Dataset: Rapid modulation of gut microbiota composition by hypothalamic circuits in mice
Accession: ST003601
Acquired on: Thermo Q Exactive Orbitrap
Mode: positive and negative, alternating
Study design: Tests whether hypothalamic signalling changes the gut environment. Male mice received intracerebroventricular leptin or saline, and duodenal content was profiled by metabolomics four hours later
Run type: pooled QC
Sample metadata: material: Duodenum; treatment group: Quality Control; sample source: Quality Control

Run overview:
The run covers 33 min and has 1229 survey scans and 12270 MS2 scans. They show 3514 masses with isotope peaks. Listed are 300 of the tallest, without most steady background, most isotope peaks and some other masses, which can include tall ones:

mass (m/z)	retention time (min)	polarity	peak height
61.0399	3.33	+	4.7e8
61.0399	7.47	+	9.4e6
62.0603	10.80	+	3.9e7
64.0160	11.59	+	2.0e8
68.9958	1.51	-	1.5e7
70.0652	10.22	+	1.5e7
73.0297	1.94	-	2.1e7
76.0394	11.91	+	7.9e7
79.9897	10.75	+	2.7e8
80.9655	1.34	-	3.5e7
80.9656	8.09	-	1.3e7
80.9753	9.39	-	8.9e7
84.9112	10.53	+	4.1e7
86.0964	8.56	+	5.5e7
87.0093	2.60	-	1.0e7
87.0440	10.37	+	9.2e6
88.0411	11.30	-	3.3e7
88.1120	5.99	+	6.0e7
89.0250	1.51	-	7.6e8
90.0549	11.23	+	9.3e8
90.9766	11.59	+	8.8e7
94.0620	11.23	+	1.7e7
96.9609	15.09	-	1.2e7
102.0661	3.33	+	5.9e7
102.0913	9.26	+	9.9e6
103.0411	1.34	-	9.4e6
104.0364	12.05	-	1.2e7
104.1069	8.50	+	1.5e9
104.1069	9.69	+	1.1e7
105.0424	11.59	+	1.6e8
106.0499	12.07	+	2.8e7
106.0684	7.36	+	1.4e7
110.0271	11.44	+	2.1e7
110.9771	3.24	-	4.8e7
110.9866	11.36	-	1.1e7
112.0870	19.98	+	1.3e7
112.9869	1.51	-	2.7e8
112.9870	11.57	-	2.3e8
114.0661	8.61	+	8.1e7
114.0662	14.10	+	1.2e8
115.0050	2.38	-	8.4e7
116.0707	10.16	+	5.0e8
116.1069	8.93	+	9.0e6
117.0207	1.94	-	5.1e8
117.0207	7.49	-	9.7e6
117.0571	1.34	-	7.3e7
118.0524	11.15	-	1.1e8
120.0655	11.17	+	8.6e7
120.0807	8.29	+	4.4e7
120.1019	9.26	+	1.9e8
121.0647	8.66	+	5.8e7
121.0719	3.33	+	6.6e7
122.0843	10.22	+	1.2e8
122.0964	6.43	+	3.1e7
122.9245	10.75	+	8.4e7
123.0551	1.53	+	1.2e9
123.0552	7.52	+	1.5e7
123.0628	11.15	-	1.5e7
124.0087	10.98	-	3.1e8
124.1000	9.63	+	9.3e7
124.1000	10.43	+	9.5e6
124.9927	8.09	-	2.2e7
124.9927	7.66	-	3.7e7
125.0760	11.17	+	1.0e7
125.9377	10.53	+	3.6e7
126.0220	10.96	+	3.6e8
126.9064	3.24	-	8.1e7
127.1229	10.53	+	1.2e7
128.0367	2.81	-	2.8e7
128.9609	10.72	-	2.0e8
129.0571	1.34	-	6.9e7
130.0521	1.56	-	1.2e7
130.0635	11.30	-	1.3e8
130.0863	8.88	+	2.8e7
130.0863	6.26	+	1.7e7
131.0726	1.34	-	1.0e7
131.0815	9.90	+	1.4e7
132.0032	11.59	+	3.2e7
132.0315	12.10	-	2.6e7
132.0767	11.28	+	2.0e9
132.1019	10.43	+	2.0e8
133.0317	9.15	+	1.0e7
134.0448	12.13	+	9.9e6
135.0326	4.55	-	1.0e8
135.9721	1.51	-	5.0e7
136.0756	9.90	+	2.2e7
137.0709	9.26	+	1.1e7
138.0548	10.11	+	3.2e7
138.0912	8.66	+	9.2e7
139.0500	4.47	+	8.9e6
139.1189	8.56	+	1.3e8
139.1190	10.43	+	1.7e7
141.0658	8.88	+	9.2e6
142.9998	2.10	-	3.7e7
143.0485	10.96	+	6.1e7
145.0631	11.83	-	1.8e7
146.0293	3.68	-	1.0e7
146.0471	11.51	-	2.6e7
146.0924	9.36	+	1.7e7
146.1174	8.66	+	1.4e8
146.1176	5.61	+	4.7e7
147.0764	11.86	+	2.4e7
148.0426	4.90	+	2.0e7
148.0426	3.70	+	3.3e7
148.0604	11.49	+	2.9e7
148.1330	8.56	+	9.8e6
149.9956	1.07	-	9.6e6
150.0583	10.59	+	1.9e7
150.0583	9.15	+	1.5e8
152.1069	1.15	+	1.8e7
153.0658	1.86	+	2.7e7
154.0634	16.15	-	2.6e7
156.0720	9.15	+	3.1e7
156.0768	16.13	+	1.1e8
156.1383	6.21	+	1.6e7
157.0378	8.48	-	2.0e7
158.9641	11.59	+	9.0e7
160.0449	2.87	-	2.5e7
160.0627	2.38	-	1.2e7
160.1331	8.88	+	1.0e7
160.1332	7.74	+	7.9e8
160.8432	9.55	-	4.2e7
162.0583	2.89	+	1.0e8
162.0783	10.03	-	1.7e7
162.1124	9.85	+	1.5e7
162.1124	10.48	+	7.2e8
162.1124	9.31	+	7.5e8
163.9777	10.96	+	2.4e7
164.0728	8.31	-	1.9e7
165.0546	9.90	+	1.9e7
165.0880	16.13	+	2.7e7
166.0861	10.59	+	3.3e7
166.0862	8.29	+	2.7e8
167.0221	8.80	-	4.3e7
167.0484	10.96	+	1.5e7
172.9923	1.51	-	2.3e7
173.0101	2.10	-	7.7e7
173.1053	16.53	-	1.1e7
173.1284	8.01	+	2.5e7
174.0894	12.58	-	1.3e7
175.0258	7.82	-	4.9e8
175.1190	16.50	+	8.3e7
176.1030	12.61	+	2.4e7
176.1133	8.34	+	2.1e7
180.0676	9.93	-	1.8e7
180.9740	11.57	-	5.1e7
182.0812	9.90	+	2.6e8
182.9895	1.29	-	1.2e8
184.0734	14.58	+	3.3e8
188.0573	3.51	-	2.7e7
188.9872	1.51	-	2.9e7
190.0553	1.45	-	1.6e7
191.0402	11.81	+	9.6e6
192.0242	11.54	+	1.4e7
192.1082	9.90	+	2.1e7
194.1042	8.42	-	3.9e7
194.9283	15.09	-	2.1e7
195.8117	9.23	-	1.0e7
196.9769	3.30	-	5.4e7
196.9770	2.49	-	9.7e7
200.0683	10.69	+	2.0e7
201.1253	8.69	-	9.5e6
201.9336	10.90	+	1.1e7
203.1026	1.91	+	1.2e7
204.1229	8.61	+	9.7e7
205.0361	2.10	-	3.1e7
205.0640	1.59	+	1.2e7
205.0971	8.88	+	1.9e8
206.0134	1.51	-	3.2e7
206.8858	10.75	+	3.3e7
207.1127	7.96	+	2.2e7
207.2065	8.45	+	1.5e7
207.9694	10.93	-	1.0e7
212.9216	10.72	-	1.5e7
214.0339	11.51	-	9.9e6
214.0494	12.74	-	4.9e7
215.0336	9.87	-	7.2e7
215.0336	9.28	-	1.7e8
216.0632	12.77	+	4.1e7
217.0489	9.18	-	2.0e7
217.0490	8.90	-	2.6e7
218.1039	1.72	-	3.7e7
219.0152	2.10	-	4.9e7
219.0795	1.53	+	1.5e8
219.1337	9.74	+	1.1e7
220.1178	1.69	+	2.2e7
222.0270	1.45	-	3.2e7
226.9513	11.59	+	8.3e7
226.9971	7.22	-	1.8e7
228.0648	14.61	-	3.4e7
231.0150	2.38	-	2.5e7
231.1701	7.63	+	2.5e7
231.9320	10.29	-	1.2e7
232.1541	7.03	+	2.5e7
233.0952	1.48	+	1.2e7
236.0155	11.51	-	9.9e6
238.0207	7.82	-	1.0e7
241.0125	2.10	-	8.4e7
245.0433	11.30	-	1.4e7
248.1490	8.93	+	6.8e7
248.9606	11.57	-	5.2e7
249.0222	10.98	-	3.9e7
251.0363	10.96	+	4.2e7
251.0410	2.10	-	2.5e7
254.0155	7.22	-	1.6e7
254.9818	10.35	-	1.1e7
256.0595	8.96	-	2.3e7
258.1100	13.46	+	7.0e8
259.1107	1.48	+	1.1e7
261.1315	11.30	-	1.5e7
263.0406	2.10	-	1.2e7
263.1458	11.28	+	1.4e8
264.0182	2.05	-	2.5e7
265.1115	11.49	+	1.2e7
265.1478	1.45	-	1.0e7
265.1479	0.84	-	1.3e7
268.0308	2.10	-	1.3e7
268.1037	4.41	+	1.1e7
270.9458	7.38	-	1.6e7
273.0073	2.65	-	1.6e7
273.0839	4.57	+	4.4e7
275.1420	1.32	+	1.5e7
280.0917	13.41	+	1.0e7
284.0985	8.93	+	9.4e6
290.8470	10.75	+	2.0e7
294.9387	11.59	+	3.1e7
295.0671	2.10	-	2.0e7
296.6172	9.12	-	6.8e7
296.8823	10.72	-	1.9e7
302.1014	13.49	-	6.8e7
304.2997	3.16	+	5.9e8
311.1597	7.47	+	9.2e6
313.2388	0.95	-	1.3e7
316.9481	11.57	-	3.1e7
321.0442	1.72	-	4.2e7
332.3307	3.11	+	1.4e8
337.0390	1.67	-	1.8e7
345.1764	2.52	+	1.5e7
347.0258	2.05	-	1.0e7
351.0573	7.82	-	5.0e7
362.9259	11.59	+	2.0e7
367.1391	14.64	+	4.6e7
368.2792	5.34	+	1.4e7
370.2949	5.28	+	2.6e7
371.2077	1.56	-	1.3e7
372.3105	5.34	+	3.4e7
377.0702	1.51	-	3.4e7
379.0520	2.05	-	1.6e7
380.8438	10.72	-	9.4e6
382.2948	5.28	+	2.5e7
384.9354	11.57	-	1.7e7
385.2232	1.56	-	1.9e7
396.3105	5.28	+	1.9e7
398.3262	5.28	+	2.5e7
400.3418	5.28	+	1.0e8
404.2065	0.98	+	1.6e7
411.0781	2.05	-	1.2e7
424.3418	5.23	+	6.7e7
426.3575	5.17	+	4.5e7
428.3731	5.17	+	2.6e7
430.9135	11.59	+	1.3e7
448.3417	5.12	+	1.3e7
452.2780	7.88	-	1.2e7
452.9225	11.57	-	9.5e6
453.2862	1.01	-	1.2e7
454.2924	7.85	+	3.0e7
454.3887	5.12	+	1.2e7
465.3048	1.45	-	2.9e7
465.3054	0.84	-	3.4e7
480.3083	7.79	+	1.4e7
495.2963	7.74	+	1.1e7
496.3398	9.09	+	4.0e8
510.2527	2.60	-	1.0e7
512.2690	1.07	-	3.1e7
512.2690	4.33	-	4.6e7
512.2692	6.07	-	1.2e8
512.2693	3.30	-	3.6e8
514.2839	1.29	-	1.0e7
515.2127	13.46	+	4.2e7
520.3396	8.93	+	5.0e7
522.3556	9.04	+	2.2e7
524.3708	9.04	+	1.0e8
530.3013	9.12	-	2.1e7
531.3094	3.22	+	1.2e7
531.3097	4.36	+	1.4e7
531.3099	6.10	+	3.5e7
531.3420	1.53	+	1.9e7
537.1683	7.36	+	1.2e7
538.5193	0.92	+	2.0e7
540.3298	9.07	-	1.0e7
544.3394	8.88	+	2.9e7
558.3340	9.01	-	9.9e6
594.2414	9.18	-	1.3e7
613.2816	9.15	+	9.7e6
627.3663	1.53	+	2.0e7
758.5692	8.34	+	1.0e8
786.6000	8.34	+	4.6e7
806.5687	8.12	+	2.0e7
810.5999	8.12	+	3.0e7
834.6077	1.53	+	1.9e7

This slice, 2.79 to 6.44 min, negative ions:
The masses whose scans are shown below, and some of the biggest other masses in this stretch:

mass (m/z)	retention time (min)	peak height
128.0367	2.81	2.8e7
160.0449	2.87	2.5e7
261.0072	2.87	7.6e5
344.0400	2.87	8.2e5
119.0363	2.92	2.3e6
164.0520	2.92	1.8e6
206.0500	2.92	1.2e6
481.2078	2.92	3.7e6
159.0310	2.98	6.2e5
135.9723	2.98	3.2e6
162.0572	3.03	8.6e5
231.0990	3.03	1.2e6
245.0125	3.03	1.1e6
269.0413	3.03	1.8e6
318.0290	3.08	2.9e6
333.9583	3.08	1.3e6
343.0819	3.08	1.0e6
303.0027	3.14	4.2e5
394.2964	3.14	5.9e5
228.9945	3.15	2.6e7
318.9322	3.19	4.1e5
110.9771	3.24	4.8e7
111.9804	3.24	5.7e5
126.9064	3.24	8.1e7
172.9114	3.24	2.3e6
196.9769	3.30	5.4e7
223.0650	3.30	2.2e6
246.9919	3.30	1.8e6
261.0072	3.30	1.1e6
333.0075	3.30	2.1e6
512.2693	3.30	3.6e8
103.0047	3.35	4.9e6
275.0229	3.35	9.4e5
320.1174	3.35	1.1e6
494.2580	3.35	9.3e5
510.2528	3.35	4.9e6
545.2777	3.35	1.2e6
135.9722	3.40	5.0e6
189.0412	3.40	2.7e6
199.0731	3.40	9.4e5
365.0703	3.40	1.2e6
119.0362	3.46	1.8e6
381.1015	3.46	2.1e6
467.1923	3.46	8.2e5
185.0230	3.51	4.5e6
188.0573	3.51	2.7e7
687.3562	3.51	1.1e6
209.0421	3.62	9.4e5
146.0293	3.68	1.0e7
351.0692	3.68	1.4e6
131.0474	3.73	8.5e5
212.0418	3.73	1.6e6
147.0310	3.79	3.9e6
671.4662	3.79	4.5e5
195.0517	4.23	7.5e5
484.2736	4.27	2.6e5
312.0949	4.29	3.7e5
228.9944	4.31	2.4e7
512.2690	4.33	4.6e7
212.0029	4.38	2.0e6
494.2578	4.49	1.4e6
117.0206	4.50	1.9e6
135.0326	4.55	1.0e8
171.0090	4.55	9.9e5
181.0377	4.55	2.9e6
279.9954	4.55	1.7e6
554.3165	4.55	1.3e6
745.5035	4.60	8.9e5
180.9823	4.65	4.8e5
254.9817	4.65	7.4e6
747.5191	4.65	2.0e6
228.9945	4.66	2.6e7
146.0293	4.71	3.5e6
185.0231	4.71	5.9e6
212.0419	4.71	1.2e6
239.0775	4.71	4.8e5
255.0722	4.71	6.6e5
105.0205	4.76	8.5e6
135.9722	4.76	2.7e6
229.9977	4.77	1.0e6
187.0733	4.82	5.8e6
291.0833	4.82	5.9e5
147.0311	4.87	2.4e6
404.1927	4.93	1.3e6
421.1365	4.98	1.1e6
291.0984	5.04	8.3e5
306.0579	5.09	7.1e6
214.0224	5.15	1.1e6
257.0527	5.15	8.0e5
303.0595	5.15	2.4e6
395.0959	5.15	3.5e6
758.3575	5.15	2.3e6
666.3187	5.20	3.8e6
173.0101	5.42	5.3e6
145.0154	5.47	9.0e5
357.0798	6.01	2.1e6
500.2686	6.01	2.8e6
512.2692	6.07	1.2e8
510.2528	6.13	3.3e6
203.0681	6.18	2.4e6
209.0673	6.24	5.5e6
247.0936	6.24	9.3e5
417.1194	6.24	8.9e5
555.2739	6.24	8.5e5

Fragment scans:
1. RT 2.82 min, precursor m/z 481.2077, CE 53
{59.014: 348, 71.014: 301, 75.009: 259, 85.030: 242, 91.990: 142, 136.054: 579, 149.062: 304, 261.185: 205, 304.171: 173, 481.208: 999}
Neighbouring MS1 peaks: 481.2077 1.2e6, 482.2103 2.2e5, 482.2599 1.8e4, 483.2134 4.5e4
C24H33O10-; most likely C24H34O10 as [M-H]-. No structure assigned.

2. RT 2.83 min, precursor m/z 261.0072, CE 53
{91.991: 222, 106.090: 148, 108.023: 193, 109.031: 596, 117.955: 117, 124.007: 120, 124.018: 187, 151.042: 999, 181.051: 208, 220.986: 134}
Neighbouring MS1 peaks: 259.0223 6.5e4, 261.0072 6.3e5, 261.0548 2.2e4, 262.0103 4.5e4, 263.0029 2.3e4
Best ion formula, uncertain: C9H9O7S-. Another ion of the same compound would help confirm this.

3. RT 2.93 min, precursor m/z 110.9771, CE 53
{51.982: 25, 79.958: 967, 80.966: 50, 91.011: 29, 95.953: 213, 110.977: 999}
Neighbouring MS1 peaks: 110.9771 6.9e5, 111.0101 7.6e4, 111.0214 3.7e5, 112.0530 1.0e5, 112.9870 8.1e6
Reads as inorganic or metal-containing ion.

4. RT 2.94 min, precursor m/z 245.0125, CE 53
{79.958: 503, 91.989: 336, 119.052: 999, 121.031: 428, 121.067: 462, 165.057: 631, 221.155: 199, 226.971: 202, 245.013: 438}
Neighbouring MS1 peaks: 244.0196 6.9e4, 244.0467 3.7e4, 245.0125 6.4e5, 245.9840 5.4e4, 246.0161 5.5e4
Composition C9H9O6S-; not identified further.

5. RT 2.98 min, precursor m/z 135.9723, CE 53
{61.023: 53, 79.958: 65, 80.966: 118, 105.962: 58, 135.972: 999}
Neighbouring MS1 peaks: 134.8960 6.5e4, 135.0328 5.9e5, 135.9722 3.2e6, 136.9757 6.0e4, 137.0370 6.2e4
Reads as inorganic or metal-containing ion. This scan alone may not settle the call.

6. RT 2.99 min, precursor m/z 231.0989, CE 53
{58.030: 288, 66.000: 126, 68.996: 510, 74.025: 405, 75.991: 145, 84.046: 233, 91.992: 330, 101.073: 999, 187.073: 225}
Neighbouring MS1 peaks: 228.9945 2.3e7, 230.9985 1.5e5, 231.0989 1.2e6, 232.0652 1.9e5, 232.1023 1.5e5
C9H15N2O5-; most likely C9H16N2O5 as [M-H]-. No structure assigned. Class: Carboxylic acids and derivatives.
Peaks:
58.030: C2H4NO-
74.025: C2H4NO2-
84.046: C4H6NO-
101.073: C4H9N2O-
187.073: C7H11N2O4-
Possible structures for C9H16N2O5 [M-H]- (probability):
2-[[(2S)-2-acetamidopropanoyl]amino]-3-hydroxybutanoic acid, CC(=O)NC(C)C(=O)NC(C(=O)O)C(C)O (in silico), p=20%
other, p=80%

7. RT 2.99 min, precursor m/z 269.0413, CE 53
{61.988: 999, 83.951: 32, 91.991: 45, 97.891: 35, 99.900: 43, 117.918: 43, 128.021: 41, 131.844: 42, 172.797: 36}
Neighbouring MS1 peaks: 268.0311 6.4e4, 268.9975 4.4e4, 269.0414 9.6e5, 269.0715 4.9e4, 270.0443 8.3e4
Composition C10H9N2O7-; not identified further. This scan alone may not settle the call.

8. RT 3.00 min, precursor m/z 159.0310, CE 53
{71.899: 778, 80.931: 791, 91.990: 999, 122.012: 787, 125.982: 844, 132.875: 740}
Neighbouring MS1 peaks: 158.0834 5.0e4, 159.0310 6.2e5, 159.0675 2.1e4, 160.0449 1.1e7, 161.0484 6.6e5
Reads as inorganic or metal-containing ion.

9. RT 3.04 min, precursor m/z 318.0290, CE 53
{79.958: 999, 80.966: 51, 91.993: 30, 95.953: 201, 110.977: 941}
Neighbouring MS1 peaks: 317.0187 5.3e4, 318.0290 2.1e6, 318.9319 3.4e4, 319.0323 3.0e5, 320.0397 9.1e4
Reads as inorganic or metal-containing ion.

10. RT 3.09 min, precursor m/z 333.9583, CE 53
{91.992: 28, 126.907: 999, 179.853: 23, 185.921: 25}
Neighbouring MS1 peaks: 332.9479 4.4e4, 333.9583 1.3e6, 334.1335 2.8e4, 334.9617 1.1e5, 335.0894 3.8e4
Reads as inorganic or metal-containing ion.

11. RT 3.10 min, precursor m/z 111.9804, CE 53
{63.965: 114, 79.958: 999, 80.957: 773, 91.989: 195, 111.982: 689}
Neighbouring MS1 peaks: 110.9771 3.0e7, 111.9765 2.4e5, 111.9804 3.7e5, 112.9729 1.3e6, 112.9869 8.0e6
Reads as inorganic or metal-containing ion.

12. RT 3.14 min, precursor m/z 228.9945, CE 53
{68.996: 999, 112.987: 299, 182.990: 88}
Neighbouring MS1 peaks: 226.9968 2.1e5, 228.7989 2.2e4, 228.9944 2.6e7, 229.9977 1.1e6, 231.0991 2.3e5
Best ion formula, uncertain: C4H3F6O4-.
Peaks:
68.996: CF3-
182.990: C3HF6O2-

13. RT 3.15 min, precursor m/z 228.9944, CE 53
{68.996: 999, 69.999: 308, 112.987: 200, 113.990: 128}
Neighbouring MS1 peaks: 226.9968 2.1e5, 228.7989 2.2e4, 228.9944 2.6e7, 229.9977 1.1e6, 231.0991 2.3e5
Composition C4H3F6O4-; not identified further. Class: Organooxygen compounds. This scan alone may not settle the call.
Peaks:
68.996: CF3-

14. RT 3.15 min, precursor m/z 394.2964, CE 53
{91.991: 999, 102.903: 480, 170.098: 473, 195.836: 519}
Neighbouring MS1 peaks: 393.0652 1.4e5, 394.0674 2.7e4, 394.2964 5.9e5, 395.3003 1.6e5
Best ion formula, uncertain: C23H40NO4-.
Peaks:
170.098: C12H12N-

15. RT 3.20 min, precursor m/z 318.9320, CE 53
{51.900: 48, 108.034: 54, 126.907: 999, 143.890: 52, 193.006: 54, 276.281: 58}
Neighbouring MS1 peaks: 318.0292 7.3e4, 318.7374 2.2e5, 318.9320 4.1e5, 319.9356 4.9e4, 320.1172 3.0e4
Reads as inorganic or metal-containing ion.

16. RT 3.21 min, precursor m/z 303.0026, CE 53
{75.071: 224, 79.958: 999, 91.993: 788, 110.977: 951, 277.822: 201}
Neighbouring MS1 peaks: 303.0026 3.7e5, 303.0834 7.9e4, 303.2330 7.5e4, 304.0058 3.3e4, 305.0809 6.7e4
Reads as inorganic or metal-containing ion.

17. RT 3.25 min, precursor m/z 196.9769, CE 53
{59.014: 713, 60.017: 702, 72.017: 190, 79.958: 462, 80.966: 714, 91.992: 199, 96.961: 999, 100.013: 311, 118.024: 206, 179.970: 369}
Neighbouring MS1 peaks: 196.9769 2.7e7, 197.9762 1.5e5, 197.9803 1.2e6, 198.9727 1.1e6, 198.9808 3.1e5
Small ions: 59.014 C2H3O2-. Formula: undetermined. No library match.

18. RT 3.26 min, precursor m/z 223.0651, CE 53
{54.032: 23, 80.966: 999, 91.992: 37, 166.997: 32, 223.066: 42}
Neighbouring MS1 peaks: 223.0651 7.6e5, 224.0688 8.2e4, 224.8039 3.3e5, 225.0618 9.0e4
C8H15O5S-; most likely C8H16O5S as [M-H]-. No structure assigned. This scan alone may not settle the call.
Peaks:
80.966: HO3S-
223.066: C8H15O5S- (precursor)

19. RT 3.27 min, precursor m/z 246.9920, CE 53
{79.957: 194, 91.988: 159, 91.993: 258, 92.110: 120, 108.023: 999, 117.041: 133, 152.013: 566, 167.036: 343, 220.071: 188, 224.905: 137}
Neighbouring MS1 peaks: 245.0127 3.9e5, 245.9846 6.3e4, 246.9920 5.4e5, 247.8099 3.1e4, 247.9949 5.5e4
C8H7O7S-; most likely C8H8O7S as [M-H]-. No structure assigned.

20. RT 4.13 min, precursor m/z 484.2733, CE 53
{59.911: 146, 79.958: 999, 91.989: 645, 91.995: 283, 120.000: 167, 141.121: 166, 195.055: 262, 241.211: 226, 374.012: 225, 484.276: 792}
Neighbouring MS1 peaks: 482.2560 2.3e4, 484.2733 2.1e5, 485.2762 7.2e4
Best ion formula, uncertain: C25H42NO6S-. This scan alone may not settle the call.

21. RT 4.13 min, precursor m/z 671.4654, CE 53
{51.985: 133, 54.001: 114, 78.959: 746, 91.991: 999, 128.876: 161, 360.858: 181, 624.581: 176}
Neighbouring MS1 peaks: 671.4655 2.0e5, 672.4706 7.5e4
Best ion formula, uncertain: C37H68O8P-.
Peaks:
78.959: O3P-

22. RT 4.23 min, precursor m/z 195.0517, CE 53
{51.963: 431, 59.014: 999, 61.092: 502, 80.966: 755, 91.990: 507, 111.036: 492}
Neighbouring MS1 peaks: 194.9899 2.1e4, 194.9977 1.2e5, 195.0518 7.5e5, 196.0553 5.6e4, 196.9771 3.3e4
Best ion formula, uncertain: C6H11O7-. This scan alone may not settle the call. Much of the strong signal is not assigned to this ion.

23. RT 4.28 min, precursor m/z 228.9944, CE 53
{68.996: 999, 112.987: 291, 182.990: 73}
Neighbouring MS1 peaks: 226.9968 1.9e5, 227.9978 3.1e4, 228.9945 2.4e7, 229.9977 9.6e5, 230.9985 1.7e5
Best ion formula, uncertain: C4H3F6O4-.
Peaks:
68.996: CF3-
182.990: C3HF6O2-

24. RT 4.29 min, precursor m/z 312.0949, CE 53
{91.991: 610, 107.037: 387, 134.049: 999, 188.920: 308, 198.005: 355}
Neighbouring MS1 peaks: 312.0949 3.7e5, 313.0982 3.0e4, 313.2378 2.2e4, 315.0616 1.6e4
Best ion formula, uncertain: C11H14N5O6-.
Peaks:
107.037: C6H5NO-•
134.049: C7H6N2O-•
198.005: C7H4NO6-

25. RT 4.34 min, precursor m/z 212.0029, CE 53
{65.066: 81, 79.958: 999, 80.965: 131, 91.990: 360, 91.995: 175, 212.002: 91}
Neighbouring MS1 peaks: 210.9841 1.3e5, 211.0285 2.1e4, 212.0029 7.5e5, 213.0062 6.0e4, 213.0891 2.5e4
Reads as inorganic or metal-containing ion.

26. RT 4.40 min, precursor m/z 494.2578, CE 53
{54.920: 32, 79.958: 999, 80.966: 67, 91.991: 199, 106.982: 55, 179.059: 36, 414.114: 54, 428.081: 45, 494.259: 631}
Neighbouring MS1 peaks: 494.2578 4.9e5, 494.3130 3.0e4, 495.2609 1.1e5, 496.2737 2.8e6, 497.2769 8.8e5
C26H40NO6S-; most likely C26H41NO6S as [M-H]-. No structure assigned. Class: Steroids and steroid derivatives.
Peaks:
80.966: HO3S-
494.259: C26H40NO6S- (precursor)
Possible structures for C26H41NO6S [M-H]- (probability):
CC(=CCC(=O)NCCS(=O)(=O)O)C1CCC2C3C(O)CC4CC(=O)CCC4(C)C3CCC12C, p=6%
CC(CCC(=O)NCCS(=O)(=O)O)C1CCC2C3C=CC4CC(=O)CCC4(C)C3CC(O)C12C (in silico), p=4%
other, p=90%

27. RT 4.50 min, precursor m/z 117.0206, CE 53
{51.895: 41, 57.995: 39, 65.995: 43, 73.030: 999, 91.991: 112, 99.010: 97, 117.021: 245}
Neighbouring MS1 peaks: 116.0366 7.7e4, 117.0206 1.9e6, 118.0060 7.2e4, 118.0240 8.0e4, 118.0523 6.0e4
Best ion formula, uncertain: C5HN4-. Another ion of the same compound would help confirm this.

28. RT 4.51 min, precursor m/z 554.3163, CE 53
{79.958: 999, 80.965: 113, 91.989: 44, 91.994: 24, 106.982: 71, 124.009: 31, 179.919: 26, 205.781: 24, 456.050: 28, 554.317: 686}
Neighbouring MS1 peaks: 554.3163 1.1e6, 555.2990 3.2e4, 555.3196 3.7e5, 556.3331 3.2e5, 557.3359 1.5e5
C29H48NO7S-; most likely C29H49NO7S as [M-H]-. No structure assigned. Class: Steroids and steroid derivatives. This scan alone may not settle the call.
Peaks:
80.965: HO3S-
554.317: C29H48NO7S- (precursor)

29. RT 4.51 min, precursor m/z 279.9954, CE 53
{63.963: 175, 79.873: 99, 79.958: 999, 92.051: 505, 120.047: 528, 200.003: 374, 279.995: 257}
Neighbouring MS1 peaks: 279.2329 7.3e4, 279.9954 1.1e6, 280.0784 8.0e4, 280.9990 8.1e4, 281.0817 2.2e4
Best ion formula, uncertain: C8H10NO6S2-.
Peaks:
92.051: C6H6N-
200.003: C7H6NO4S-
279.995: C8H10NO6S2- (precursor)

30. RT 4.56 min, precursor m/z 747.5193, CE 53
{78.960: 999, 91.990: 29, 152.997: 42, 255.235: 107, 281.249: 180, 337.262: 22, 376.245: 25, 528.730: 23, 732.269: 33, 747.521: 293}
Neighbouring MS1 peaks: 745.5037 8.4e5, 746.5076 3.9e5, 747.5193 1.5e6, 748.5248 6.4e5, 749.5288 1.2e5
Probably PA 36:1, C39H75O8P, as [M+HCOO]-. This scan alone may not settle the call.
Peaks:
78.960: O3P-
281.249: C18H33O2-
747.521: C40H76O10P- (precursor)

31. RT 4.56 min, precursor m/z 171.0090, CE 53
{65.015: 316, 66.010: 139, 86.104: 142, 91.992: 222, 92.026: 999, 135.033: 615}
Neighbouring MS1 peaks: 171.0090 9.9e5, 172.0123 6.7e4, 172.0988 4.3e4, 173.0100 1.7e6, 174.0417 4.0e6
C5H4ClN4O-; most likely C5H5ClN4O as [M-H]-. No structure assigned.
Peaks:
65.015: C3HN2-
92.026: C4H2N3-
Possible structures for C5H5ClN4O [M-H]- (probability):
6-amino-2-chloropyrimidine-4-carboxamide, NC(=O)c1cc(N)nc(Cl)n1, p=12%
other, p=88%

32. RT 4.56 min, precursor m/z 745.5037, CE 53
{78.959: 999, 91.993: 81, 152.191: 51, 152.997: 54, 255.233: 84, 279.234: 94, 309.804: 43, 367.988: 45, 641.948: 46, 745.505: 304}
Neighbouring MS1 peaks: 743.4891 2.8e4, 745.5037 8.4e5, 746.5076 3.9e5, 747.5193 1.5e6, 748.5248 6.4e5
Tentative formulas, best first: C40H74O10P-, score 0.51. Under C40H74O10P-: fragments: 279.234 C18H31O2-, 255.233 C16H31O2-, 152.997 C3H6O5P-, 78.959 O3P-. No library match.

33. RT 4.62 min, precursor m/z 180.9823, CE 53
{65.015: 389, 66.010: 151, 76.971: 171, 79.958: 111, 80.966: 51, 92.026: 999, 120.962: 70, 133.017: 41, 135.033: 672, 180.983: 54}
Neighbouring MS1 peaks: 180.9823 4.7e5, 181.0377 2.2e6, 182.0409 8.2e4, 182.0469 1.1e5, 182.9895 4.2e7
Reads as inorganic or metal-containing ion. This scan alone may not settle the call. The spectrum may be mixed.

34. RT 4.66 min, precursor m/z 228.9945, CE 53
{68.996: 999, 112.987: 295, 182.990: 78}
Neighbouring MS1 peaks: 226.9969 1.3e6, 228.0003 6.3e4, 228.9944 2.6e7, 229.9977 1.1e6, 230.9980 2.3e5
Best ion formula, uncertain: C4H3F6O4-.
Peaks:
68.996: CF3-
182.990: C3HF6O2-

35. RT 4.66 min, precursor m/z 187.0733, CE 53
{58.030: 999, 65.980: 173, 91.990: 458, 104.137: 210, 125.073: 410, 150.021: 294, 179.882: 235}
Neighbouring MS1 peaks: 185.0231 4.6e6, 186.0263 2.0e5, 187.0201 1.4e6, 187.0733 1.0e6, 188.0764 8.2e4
Neutral losses: C5H7NO3 to 58.030. Small ions: 58.030 C2H4NO-. Formula: undetermined. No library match. The spectrum may be mixed.

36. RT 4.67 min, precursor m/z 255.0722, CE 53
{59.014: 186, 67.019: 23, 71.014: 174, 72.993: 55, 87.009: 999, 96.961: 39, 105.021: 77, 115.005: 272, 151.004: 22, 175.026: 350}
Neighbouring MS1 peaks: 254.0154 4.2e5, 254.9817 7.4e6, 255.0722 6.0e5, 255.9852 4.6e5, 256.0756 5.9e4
Best ion formula, uncertain: C8H15O9-. The spectrum may be mixed.
Peaks:
59.014: C2H3O2-
71.014: C3H3O2-
72.993: C2HO3-
87.009: C3H3O3-
175.026: C6H7O6-

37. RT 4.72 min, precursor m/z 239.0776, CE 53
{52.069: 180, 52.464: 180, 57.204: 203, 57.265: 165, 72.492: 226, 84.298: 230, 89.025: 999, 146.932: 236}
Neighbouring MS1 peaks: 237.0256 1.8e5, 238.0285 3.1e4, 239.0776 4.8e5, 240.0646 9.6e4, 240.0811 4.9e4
Best ion formula, uncertain: C8H15O8-. This scan alone may not settle the call. Much of the strong signal is not assigned to this ion.

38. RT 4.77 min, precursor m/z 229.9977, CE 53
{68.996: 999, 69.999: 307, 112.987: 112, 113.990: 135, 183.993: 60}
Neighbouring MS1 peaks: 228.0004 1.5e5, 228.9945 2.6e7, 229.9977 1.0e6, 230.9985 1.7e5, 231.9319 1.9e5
Best ion formula, uncertain: C4H3F6O4-. What was isolated is the M+1 isotope of that ion.

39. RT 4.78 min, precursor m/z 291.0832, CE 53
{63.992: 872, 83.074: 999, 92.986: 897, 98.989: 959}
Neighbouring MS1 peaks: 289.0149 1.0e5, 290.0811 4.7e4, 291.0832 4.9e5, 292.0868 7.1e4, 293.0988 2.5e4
Best ion formula, uncertain: C10H15N2O8-. This scan alone may not settle the call. Much of the strong signal is not assigned to this ion.

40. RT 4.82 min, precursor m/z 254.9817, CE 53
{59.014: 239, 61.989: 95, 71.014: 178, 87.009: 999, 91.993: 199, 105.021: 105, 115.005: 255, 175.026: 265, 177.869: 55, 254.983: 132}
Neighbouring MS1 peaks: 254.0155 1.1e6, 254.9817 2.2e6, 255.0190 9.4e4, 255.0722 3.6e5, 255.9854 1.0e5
Neutral losses: SO3 to 175.026. Small ions: 71.014 C3H3O2-, 59.014 C2H3O2-. Formula: undetermined. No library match.

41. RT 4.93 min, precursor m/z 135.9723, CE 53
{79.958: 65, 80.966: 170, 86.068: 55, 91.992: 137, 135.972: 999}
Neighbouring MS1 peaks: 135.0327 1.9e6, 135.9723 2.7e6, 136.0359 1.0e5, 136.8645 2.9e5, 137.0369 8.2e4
Reads as inorganic or metal-containing ion. This scan alone may not settle the call.

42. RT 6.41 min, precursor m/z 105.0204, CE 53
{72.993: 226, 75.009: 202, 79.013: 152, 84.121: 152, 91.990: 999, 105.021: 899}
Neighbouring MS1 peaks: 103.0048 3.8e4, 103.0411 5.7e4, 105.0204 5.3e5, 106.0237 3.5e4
Neutral losses: CH2O to 75.009, CH4O to 72.993. Small ions: 75.009 C2H3O3-, 72.993 C2HO3-. Formula: undetermined. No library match.

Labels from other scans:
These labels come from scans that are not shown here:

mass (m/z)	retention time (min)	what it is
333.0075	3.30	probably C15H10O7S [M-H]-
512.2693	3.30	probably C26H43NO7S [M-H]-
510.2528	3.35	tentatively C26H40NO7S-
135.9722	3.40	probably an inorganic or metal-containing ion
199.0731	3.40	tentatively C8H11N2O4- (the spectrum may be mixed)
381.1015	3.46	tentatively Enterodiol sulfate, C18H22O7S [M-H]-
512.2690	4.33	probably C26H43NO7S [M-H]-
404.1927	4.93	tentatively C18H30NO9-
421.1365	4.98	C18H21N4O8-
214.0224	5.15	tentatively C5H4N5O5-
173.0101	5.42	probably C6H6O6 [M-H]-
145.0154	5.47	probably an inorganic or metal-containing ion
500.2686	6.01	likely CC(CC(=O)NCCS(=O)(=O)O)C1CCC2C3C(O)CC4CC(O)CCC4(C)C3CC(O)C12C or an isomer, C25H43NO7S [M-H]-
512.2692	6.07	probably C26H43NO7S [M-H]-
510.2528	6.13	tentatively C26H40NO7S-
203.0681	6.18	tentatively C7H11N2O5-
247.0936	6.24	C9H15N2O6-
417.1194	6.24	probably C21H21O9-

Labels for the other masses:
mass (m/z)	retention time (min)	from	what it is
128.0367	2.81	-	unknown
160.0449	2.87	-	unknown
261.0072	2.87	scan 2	tentatively C9H9O7S-
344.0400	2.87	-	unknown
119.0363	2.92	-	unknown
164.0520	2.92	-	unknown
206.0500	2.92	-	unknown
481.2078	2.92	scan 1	probably C24H34O10 [M-H]-
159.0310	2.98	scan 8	probably an inorganic or metal-containing ion
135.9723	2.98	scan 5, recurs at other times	probably an inorganic or metal-containing ion (perhaps background, or a peak's tail)
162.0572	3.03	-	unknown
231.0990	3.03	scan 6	probably C9H16N2O5 [M-H]-
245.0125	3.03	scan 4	probably C9H9O6S-
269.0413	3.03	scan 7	probably C10H9N2O7-
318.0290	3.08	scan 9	probably an inorganic or metal-containing ion
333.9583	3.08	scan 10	probably an inorganic or metal-containing ion
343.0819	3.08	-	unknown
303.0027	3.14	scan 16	probably an inorganic or metal-containing ion
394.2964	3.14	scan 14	tentatively C23H40NO4-
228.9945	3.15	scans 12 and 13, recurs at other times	tentatively C4H3F6O4- (perhaps background, or a peak's tail)
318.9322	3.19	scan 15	probably an inorganic or metal-containing ion
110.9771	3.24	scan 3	probably an inorganic or metal-containing ion
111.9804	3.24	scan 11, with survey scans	probably an isotope peak of 110.9771
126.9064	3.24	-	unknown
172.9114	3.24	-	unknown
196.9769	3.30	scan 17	unknown
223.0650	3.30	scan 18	probably C8H16O5S [M-H]-
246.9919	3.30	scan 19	probably C8H8O7S [M-H]-
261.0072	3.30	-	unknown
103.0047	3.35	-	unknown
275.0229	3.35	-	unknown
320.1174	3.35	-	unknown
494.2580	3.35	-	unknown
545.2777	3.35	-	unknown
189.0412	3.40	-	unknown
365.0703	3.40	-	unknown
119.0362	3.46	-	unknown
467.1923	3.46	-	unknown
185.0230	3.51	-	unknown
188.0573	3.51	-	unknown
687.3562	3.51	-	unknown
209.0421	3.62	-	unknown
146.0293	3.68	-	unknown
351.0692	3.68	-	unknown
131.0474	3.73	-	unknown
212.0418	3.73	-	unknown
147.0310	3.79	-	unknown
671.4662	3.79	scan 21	tentatively C37H68O8P-
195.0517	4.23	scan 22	tentatively C6H11O7- (the spectrum may be mixed)
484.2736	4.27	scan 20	tentatively C25H42NO6S-
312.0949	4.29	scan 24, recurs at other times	tentatively C11H14N5O6- (perhaps background, or a peak's tail)
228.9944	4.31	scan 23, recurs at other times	tentatively C4H3F6O4- (perhaps background, or a peak's tail)
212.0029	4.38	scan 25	probably an inorganic or metal-containing ion
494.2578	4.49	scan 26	probably C26H41NO6S [M-H]-
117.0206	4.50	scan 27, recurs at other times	tentatively C5HN4- (perhaps background, or a peak's tail)
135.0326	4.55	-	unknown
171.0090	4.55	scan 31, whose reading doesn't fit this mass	unknown
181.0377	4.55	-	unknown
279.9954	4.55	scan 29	tentatively C8H10NO6S2-
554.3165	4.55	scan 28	probably C29H49NO7S [M-H]-
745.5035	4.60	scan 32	unknown
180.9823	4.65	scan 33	probably an inorganic or metal-containing ion
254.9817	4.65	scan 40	unknown
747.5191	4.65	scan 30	likely PA 36:1, C39H75O8P [M+HCOO]-
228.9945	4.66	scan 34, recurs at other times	tentatively C4H3F6O4- (perhaps background, or a peak's tail)
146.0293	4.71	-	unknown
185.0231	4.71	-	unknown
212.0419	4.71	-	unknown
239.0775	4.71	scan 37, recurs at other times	tentatively C8H15O8- (the spectrum may be mixed) (perhaps background, or a peak's tail)
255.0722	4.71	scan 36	tentatively C8H15O9- (the spectrum may be mixed)
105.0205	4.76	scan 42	unknown
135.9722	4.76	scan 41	probably an inorganic or metal-containing ion
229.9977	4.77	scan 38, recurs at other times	perhaps an isotope peak of C4H3F6O4- (perhaps background, or a peak's tail)
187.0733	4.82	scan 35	unknown
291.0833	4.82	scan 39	tentatively C10H15N2O8- (the spectrum may be mixed)
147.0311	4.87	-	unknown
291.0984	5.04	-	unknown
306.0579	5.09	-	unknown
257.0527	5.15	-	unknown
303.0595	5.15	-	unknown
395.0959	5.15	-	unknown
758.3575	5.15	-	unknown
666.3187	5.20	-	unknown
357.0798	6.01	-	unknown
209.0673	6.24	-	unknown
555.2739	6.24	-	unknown